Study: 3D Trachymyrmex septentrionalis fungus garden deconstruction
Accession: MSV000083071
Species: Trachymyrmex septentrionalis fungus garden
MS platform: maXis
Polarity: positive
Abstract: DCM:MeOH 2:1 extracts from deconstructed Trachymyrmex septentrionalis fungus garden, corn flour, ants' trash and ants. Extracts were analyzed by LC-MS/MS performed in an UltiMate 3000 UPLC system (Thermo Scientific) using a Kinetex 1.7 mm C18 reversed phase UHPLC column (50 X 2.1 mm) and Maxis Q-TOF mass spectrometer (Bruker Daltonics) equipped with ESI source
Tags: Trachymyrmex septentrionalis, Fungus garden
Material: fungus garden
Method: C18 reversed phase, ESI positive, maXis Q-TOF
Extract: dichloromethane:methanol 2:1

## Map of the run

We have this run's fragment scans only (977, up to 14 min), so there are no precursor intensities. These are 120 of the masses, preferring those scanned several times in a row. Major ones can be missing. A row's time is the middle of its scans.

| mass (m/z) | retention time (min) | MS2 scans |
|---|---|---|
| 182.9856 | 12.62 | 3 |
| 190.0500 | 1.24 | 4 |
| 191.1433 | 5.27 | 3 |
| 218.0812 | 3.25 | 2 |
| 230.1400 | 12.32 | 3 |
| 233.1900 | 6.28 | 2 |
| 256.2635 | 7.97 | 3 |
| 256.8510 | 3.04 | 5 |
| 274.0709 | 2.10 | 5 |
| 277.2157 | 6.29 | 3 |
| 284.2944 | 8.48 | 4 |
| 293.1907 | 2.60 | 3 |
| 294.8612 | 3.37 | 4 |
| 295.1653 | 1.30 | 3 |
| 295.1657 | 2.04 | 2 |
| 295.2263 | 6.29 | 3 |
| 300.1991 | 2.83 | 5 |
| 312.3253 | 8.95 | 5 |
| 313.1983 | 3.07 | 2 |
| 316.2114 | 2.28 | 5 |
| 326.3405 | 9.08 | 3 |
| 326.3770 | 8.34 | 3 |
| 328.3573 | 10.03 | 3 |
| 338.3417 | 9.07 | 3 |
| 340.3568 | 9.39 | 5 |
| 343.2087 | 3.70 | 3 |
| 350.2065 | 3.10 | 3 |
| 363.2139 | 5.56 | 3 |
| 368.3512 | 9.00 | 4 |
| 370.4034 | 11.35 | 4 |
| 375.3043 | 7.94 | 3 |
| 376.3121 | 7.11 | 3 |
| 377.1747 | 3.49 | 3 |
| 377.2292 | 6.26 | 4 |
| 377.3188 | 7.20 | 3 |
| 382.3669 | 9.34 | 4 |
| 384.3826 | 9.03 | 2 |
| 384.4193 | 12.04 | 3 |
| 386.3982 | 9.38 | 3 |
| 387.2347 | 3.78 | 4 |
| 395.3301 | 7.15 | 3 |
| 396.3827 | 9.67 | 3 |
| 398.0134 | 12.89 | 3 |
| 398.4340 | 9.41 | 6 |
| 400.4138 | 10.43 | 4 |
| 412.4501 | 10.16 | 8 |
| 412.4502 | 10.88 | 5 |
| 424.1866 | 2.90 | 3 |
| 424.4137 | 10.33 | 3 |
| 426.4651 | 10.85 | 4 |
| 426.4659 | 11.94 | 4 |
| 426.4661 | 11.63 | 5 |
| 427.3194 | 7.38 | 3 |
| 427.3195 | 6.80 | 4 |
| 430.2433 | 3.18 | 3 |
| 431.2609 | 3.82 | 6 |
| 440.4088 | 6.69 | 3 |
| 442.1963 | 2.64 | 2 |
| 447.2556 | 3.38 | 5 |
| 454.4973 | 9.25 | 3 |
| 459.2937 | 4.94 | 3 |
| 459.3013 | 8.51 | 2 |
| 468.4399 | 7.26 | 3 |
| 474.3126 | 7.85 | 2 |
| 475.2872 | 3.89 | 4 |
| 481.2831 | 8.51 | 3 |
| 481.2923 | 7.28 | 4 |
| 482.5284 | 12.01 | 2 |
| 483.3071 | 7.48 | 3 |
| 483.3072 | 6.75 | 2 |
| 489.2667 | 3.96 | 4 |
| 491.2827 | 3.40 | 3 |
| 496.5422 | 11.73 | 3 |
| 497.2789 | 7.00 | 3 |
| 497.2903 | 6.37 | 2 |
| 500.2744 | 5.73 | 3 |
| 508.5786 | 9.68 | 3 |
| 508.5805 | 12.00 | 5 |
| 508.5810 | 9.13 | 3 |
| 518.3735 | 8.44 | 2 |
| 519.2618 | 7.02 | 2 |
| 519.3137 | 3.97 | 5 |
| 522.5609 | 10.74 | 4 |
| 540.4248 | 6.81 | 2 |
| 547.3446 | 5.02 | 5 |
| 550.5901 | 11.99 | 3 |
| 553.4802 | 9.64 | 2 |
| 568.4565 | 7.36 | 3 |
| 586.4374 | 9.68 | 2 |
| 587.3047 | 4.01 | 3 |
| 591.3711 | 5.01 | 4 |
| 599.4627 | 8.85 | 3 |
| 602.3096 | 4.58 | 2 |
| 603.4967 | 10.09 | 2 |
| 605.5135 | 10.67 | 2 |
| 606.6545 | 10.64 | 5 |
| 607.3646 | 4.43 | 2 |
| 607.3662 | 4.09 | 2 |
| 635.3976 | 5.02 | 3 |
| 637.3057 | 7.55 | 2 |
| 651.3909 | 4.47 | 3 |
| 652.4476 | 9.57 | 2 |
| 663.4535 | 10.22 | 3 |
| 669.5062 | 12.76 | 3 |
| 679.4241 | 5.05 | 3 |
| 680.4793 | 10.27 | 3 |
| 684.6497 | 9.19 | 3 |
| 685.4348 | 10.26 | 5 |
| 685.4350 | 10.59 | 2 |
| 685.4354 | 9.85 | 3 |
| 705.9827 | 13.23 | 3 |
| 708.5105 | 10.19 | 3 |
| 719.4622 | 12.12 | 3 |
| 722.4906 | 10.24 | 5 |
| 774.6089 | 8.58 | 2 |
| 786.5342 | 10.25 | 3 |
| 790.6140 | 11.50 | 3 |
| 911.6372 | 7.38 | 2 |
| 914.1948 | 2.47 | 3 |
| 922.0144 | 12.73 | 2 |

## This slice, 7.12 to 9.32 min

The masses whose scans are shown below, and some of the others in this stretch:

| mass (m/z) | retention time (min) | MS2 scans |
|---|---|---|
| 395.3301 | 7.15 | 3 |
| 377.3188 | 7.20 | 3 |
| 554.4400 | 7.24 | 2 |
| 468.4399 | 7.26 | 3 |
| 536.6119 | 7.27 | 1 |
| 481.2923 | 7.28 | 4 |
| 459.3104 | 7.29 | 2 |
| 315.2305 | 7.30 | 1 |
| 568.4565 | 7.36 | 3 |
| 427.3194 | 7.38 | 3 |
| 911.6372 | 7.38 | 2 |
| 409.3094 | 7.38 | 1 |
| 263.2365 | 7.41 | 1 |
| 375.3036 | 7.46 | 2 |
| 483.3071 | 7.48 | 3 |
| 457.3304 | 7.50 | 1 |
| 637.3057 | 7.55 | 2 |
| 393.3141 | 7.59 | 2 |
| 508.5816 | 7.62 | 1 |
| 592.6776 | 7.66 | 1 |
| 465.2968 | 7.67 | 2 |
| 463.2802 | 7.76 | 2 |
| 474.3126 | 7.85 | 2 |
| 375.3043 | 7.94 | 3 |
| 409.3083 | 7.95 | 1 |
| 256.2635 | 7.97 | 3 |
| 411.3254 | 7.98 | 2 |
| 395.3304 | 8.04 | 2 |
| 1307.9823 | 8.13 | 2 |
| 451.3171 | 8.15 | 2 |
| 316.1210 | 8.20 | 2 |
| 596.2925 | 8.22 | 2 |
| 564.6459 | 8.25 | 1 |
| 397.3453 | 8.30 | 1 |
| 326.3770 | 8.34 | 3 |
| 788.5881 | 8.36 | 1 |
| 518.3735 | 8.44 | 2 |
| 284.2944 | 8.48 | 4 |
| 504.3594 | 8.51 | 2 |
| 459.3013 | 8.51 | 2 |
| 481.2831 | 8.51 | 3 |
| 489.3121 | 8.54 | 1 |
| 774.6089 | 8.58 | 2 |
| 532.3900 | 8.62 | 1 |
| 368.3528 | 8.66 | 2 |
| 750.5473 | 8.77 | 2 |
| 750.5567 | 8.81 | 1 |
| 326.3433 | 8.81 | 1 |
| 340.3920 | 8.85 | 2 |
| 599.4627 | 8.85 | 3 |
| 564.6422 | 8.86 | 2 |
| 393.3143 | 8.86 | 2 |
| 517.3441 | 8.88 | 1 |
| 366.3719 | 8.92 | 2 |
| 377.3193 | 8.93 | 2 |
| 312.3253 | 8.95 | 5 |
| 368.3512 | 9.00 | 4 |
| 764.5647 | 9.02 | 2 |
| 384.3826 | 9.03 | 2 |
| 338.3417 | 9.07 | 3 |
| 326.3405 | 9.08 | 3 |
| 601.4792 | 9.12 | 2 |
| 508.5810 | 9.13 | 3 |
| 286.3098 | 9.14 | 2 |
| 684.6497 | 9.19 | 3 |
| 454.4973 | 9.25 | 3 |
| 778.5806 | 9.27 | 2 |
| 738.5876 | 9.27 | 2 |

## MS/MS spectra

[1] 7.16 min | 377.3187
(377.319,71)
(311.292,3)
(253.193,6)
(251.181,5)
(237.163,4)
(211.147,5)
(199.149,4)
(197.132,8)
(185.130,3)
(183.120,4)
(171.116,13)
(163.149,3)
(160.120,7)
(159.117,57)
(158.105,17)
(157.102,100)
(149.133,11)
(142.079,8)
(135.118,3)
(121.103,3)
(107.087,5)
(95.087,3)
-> Best ion formula, uncertain: C28H41+. Confidence 0.75.
Fragment ions:
  m/z 377.319 precursor
  m/z 251.181 C19H23+ (C9H18 lost)
  m/z 197.132 C15H17+ (C13H24 lost)
  m/z 159.117 C12H15+
  m/z 157.102 C12H13+
  m/z 149.133 C11H17+

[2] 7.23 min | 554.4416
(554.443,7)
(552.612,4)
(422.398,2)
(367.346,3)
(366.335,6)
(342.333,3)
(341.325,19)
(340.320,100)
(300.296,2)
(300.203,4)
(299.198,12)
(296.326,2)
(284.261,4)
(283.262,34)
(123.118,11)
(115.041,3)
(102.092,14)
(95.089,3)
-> Fragments with one fitting formula: 123.118 C9H15+, 102.092 C5H12NO+.

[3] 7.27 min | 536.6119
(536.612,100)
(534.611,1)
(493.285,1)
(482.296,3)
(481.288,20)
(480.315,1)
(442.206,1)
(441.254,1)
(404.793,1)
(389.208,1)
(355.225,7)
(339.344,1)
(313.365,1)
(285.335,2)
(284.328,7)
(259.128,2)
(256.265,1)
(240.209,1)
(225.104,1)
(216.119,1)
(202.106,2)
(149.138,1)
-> Best ion formula, uncertain: C37H78N+.

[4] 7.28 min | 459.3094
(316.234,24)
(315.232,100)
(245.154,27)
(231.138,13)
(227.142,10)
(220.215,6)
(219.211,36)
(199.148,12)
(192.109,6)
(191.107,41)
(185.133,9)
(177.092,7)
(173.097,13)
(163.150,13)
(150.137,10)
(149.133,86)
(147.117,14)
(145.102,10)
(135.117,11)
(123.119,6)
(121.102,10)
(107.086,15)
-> C28H43O5+; most likely C28H42O5 as [M+H]+. No structure assigned. Confidence 0.85.
Fragment ions:
  m/z 315.232 C21H31O2+ (C7H12O3 lost)
  m/z 245.154 C16H21O2+
  m/z 231.138 C15H19O2+
  m/z 219.211 C16H27+
  m/z 199.148 C15H19+
  m/z 191.107 C12H15O2+
  m/z 185.133 C14H17+
  m/z 177.092 C11H13O2+
  m/z 173.097 C12H13O+
  m/z 163.150 C12H19+
  m/z 149.133 C11H17+
  m/z 147.117 C11H15+
  m/z 145.102 C11H13+
  m/z 135.117 C10H15+
  m/z 121.102 C9H13+
  m/z 107.086 C8H11+
Chance of each structure for C28H42O5 [M+H]+:
  Chaxine B, CC(C)C(C)C=CC(C)C1CCC2C(=CC(=O)OC3(C)CCC(O)CC3=O)C(=O)CCC21C, p=0.19
  none of these, p=0.81

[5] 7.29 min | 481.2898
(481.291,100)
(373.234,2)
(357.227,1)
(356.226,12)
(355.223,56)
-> Appears at about the same time as scan 4, and together they fit one molecule, C28H42O5, as [M+H]+ there and [M+Na]+ here. So this ion is probably C28H42NaO5+.

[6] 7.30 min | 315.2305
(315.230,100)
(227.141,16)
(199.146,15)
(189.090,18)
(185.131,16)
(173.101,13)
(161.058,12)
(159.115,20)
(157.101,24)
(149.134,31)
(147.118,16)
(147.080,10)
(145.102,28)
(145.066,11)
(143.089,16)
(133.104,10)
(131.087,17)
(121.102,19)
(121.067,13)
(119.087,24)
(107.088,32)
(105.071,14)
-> Fragments with one fitting formula: 149.134 C11H17+, 147.118 C11H15+, 121.102 C9H13+, 119.087 C9H11+.

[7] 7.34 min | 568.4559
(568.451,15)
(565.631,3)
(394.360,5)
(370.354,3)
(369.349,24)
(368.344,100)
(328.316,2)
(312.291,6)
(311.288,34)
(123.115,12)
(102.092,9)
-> Best ion formula, uncertain: C33H62NO6+. This scan alone may not settle the call. Some main peaks are unassigned, so the spectrum may be mixed.

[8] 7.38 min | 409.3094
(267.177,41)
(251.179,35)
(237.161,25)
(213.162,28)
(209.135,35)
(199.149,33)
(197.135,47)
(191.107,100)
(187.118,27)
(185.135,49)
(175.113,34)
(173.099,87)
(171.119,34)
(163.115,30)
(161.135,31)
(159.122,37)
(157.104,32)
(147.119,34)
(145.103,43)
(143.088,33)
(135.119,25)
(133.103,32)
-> Best ion formula, uncertain: C28H41O2+. This ion alone may not settle the call. Some main peaks are unassigned, so the spectrum may be mixed.

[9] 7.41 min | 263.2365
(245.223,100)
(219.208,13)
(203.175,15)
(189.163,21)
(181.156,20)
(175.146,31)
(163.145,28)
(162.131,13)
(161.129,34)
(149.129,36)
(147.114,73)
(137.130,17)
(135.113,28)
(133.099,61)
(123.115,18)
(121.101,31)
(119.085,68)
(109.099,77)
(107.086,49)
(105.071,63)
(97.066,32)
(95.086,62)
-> Fragments with one fitting formula: 107.086 C8H11+, 105.071 C8H9+, 95.086 C7H11+.

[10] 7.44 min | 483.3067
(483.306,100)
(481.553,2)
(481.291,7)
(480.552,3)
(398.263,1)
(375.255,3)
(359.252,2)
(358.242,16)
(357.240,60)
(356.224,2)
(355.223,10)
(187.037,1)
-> Best ion formula, uncertain: C28H44NaO5+. Confidence 0.66.
Fragment ions:
  m/z 483.306 precursor
  m/z 375.255 C23H35O4+ (C5H9NaO lost)
  m/z 357.240 C21H34NaO3+ (C7H10O2 lost)
  m/z 355.223 C21H32NaO3+ (C7H12O2 lost)
Chance of each structure for C28H44O5 [M+Na]+:
  Chaxine D, CC(C)C(C)CCC(C)C1CCC2C(=CC(=O)OC3(C)CCC(O)CC3=O)C(=O)CCC21C, p=0.23
  none of these, p=0.77

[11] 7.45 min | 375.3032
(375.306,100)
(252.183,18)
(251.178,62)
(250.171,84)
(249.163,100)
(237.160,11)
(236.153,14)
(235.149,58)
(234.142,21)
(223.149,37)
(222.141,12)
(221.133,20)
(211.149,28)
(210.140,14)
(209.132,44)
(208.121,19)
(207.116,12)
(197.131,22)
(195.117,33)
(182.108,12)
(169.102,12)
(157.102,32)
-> Best ion formula, uncertain: C28H39+. This scan alone may not settle the call. Confidence 0.75.
Fragment ions:
  m/z 375.306 precursor
  m/z 250.171 C19H22+•
  m/z 249.163 C19H21+ (C9H18 lost)
  m/z 235.149 C18H19+ (C10H20 lost)
  m/z 234.142 C18H18+•
  m/z 223.149 C17H19+ (C11H20 lost)
  m/z 222.141 C17H18+•
  m/z 221.133 C17H17+ (C11H22 lost)
  m/z 211.149 C16H19+ (C12H20 lost)
  m/z 210.140 C16H18+•
  m/z 209.132 C16H17+ (C12H22 lost)
  m/z 195.117 C15H15+ (C13H24 lost)
  m/z 169.102 C13H13+
  m/z 157.102 C12H13+

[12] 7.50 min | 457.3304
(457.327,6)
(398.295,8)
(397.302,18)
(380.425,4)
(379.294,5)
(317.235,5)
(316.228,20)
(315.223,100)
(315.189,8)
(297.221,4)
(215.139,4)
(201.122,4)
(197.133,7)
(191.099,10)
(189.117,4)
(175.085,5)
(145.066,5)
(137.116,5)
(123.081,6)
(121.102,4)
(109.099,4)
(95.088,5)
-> Best ion formula, uncertain: C29H45O4+. This scan alone may not settle the call. Some main peaks are unassigned, so the spectrum may be mixed.

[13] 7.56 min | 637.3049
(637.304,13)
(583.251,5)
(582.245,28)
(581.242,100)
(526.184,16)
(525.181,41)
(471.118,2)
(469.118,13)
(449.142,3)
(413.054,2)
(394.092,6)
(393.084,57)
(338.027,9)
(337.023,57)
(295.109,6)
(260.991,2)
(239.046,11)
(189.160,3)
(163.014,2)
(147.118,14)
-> Best ion formula, uncertain: C33H51O8P2+. Confidence 0.58.
Fragment ions:
  m/z 637.304 precursor
  m/z 581.242 C29H43O8P2+ (C4H8 lost)
  m/z 525.181 C25H35O8P2+ (C8H16 lost)
  m/z 469.118 C21H27O8P2+ (C12H24 lost)
  m/z 147.118 C11H15+
Chance of each structure for C33H50O8P2 [M+H]+:
  CC(C)(C)c1ccc(OP2(=O)OCC3(CO2)COP(=O)(Oc2ccc(C(C)(C)C)cc2C(C)(C)C)OC3)c(C(C)(C)C)c1, p=0.47
  none of these, p=0.53

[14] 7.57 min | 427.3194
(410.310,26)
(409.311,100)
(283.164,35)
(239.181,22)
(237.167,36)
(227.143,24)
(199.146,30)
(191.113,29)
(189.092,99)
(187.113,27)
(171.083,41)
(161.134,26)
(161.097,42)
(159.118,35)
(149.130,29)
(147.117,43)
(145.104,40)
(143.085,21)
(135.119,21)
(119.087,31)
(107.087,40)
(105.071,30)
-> Composition C28H43O3+; not identified further.

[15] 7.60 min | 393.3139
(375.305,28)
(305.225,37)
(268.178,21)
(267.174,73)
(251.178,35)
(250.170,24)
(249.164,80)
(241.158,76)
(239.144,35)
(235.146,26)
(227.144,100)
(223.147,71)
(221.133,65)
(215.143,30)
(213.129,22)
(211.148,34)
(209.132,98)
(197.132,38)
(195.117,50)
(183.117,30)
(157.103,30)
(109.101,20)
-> Best ion formula, uncertain: C28H41O+. Confidence 0.80.
Fragment ions:
  m/z 375.305 C28H39+ (H2O lost)
  m/z 267.174 C19H23O+ (C9H18 lost)
  m/z 249.164 C19H21+ (C9H20O lost)
  m/z 241.158 C17H21O+ (C11H20 lost)
  m/z 239.144 C17H19O+ (C11H22 lost)
  m/z 227.144 C16H19O+ (C12H22 lost)
  m/z 221.133 C17H17+ (C11H24O lost)
  m/z 215.143 C15H19O+ (C13H22 lost)
  m/z 213.129 C15H17O+ (C13H24 lost)
  m/z 211.148 C16H19+ (C12H22O lost)
  m/z 209.132 C16H17+ (C12H24O lost)
  m/z 197.132 C15H17+ (C13H24O lost)
  m/z 195.117 C15H15+ (C13H26O lost)
  m/z 183.117 C14H15+
  m/z 157.103 C12H13+
  m/z 109.101 C8H13+

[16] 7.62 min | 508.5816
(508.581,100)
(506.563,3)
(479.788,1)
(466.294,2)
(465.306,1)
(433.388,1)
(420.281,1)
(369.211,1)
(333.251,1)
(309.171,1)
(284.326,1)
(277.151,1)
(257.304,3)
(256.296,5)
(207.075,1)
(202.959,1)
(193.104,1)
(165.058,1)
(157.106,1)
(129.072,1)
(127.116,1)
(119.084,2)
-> Best ion formula, uncertain: C35H74N+.

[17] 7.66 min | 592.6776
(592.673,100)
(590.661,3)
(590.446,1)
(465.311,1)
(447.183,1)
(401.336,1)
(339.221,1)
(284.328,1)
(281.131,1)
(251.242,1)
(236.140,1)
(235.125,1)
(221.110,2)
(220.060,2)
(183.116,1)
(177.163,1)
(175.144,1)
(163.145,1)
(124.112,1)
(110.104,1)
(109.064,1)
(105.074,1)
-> Best ion formula, uncertain: C41H86N+. This scan alone may not settle the call.

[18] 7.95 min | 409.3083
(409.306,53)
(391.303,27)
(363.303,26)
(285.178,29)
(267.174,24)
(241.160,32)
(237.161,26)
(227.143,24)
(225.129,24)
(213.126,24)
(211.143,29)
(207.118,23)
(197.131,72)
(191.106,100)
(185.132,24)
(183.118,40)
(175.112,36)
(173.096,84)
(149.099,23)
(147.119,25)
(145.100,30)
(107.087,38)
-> Precursor loses CH2O2 to 363.303.

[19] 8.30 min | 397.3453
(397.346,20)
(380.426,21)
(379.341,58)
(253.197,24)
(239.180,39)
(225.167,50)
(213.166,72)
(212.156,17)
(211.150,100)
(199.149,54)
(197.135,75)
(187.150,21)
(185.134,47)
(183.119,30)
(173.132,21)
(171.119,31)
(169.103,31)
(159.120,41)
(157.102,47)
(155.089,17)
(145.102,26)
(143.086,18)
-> Composition C28H45O+; not identified further.

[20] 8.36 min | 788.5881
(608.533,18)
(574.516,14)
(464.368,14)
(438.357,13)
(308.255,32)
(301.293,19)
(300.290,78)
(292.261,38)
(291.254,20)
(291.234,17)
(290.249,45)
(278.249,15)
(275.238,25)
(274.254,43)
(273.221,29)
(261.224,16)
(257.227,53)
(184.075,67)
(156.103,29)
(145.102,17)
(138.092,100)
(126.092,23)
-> Fragments with one fitting formula: 145.102 C11H13+, 138.092 C8H12NO+.

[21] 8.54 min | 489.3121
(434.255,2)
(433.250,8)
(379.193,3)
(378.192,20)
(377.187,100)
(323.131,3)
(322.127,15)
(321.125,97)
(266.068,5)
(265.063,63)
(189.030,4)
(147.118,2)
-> C29H46O4P+; most likely C29H45O4P as [M+H]+. No structure assigned. Confidence 0.95. Likely class: Organic phosphoric acids and derivatives.
Fragment ions:
  m/z 433.250 C25H38O4P+ (C4H8 lost)
  m/z 377.187 C21H30O4P+ (C8H16 lost)
  m/z 321.125 C17H22O4P+ (C12H24 lost)
  m/z 265.063 C13H14O4P+

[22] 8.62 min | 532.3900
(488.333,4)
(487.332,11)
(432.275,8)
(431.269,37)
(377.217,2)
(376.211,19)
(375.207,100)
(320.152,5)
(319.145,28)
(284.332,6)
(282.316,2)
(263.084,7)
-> Composition C32H55NO3P+; not identified further. Confidence 0.98. Likely class: Benzene and substituted derivatives.
Fragment ions:
  m/z 487.332 C30H48O3P+ (C2H7N lost)
  m/z 375.207 C22H32O3P+ (C10H23N lost)
  m/z 319.145 C18H24O3P+
  m/z 284.332 C19H42N+
  m/z 263.084 C14H16O3P+

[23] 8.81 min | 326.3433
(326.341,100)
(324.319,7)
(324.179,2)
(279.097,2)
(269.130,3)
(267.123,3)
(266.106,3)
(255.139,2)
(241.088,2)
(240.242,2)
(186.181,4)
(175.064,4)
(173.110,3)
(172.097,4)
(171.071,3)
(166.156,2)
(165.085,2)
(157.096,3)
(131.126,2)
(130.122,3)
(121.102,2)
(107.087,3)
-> Best ion formula, uncertain: C21H44NO+. This scan alone may not settle the call.

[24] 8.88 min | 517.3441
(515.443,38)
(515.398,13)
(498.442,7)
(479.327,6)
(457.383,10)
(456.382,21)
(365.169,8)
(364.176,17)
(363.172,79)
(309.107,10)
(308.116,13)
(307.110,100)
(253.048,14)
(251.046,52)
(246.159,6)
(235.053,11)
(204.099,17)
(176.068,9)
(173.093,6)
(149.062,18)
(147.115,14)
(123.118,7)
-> C31H50O4P+; most likely C31H49O4P as [M+H]+. No structure assigned. Confidence 0.88. Likely class: Organic phosphoric acids and derivatives. This scan alone may not settle the call.
Fragment ions:
  m/z 363.172 C20H28O4P+ (C11H22 lost)
  m/z 307.110 C16H20O4P+
  m/z 251.046 C12H12O4P+
  m/z 235.053 C12H12O3P+
Chance of each structure for C31H49O4P [M+H]+:
  CC(C)OP(=O)(Oc1ccc(C(C)(C)C)cc1C(C)(C)C)Oc1ccc(C(C)(C)C)cc1C(C)(C)C (in silico), p=0.13
  CCCOP(=O)(Oc1ccc(C(C)(C)C)cc1C(C)(C)C)Oc1ccc(C(C)(C)C)cc1C(C)(C)C (in silico), p=0.06
  none of these, p=0.81

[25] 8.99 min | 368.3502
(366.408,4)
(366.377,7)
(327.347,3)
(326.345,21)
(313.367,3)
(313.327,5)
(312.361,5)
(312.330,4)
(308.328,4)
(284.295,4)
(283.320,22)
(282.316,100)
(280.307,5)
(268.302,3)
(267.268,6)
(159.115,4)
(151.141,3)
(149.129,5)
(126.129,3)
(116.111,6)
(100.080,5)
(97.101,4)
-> Composition C23H46NO2+; not identified further. Confidence 0.99.
Fragment ions:
  m/z 326.345 C21H44NO+ (C2H2O lost)
  m/z 284.295 C18H38NO+ (C5H8O lost)
  m/z 282.316 C19H40N+ (C4H6O2 lost)
  m/z 267.268 C18H35O+ (C5H11NO lost)

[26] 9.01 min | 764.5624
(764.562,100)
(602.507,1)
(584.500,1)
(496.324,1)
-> C42H79NNaO9+; most likely C42H79NO9 as [M+Na]+. No structure assigned. Confidence 0.92. Likely class: Sphingolipids.
Fragment ions:
  m/z 764.562 precursor
  m/z 584.500 C36H67NNaO3+ (C6H12O6 lost)
  m/z 496.324 C25H47NNaO7+

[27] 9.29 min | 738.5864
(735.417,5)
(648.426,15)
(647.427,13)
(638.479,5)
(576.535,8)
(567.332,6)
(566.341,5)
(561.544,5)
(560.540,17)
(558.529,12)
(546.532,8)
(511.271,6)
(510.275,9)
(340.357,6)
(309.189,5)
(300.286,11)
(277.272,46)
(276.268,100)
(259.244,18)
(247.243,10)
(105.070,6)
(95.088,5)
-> Composition C43H80NO8+; not identified further. Confidence 0.98. Likely class: Sphingolipids.
Fragment ions:
  m/z 576.535 C37H70NO3+ (C6H10O5 lost)
  m/z 560.540 C37H70NO2+ (C6H10O6 lost)
  m/z 558.529 C37H68NO2+ (C6H12O6 lost)
  m/z 340.357 C22H46NO+
  m/z 276.268 C19H34N+
  m/z 259.244 C19H31+
  m/z 247.243 C18H31+
  m/z 105.070 C8H9+

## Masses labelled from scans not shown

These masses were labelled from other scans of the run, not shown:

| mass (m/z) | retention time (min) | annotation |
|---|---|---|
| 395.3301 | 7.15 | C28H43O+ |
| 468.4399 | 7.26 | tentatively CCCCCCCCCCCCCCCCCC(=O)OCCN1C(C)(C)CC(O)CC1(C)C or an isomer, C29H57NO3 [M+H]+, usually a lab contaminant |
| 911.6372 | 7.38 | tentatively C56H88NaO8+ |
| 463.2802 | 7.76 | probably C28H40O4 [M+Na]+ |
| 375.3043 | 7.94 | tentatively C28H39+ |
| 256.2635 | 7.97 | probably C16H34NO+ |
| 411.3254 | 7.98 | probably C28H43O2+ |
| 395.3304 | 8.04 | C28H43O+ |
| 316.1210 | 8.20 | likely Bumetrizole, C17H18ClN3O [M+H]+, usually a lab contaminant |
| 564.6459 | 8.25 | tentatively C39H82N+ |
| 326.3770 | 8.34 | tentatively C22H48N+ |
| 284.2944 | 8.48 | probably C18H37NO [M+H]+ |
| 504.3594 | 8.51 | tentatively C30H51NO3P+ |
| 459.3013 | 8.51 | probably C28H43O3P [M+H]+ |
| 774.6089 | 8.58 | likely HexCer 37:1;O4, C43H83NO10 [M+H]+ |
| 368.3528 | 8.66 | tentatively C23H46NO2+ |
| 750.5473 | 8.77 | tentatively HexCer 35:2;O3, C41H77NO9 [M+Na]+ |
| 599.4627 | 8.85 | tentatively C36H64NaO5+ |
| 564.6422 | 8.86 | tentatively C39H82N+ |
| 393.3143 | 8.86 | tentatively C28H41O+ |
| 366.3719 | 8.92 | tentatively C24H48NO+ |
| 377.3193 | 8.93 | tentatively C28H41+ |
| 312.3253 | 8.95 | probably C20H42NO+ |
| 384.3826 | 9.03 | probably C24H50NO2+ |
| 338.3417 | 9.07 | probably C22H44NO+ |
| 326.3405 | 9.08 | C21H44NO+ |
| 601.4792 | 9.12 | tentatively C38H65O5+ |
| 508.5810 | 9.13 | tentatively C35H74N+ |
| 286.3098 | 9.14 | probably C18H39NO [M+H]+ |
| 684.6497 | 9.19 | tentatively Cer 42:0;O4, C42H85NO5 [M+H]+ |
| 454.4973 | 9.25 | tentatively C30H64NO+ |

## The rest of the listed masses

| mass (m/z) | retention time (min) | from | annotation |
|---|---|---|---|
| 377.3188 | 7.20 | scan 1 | tentatively C28H41+ |
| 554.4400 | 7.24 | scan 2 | not assigned |
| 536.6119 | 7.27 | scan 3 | tentatively C37H78N+ |
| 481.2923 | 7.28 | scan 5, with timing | probably [M+Na]+ of the molecule that gives 459.3104 (C28H42O5) |
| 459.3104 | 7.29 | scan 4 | probably C28H42O5 [M+H]+ |
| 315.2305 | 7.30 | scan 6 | not assigned |
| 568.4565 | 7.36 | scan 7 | tentatively C33H62NO6+ (the spectrum may be mixed) |
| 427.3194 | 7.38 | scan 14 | probably C28H43O3+ |
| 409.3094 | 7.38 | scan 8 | tentatively C28H41O2+ (the spectrum may be mixed) |
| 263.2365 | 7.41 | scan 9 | not assigned |
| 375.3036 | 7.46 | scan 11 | tentatively C28H39+ |
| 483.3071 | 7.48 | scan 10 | tentatively C28H44NaO5+ |
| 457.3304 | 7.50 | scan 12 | tentatively C29H45O4+ (the spectrum may be mixed) |
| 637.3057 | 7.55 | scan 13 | tentatively C33H51O8P2+ |
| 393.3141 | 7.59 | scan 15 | tentatively C28H41O+ |
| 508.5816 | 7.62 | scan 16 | tentatively C35H74N+ |
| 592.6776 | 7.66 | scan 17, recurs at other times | tentatively C41H86N+ (perhaps background, or a peak's tail) |
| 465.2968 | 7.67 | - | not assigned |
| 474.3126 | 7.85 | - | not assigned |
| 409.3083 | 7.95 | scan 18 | not assigned |
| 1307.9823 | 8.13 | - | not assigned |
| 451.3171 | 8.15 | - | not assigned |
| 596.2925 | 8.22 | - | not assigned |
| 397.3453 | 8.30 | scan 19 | probably C28H45O+ |
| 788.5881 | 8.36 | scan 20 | not assigned |
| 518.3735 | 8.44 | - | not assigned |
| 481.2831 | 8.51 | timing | probably [M+Na]+ of the molecule that gives 459.3013 (C28H43O3P) |
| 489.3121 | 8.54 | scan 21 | probably C29H45O4P [M+H]+ |
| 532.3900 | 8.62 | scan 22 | C32H55NO3P+ |
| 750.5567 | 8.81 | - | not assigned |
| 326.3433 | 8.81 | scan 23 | tentatively C21H44NO+ |
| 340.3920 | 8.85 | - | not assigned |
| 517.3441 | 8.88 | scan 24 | probably C31H49O4P [M+H]+ |
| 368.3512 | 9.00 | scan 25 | C23H46NO2+ |
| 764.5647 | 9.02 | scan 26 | probably C42H79NO9 [M+Na]+ |
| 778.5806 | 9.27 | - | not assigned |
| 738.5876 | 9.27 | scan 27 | C43H80NO8+ |

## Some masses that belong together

- At 7.29 min, 2 masses probably come from one molecule, C28H42O5: 459.3104 [M+H]+ and 481.2923 [M+Na]+.
- At 8.51 min, 2 masses probably come from one molecule, C28H43O3P: 459.3013 [M+H]+ and 481.2831 [M+Na]+.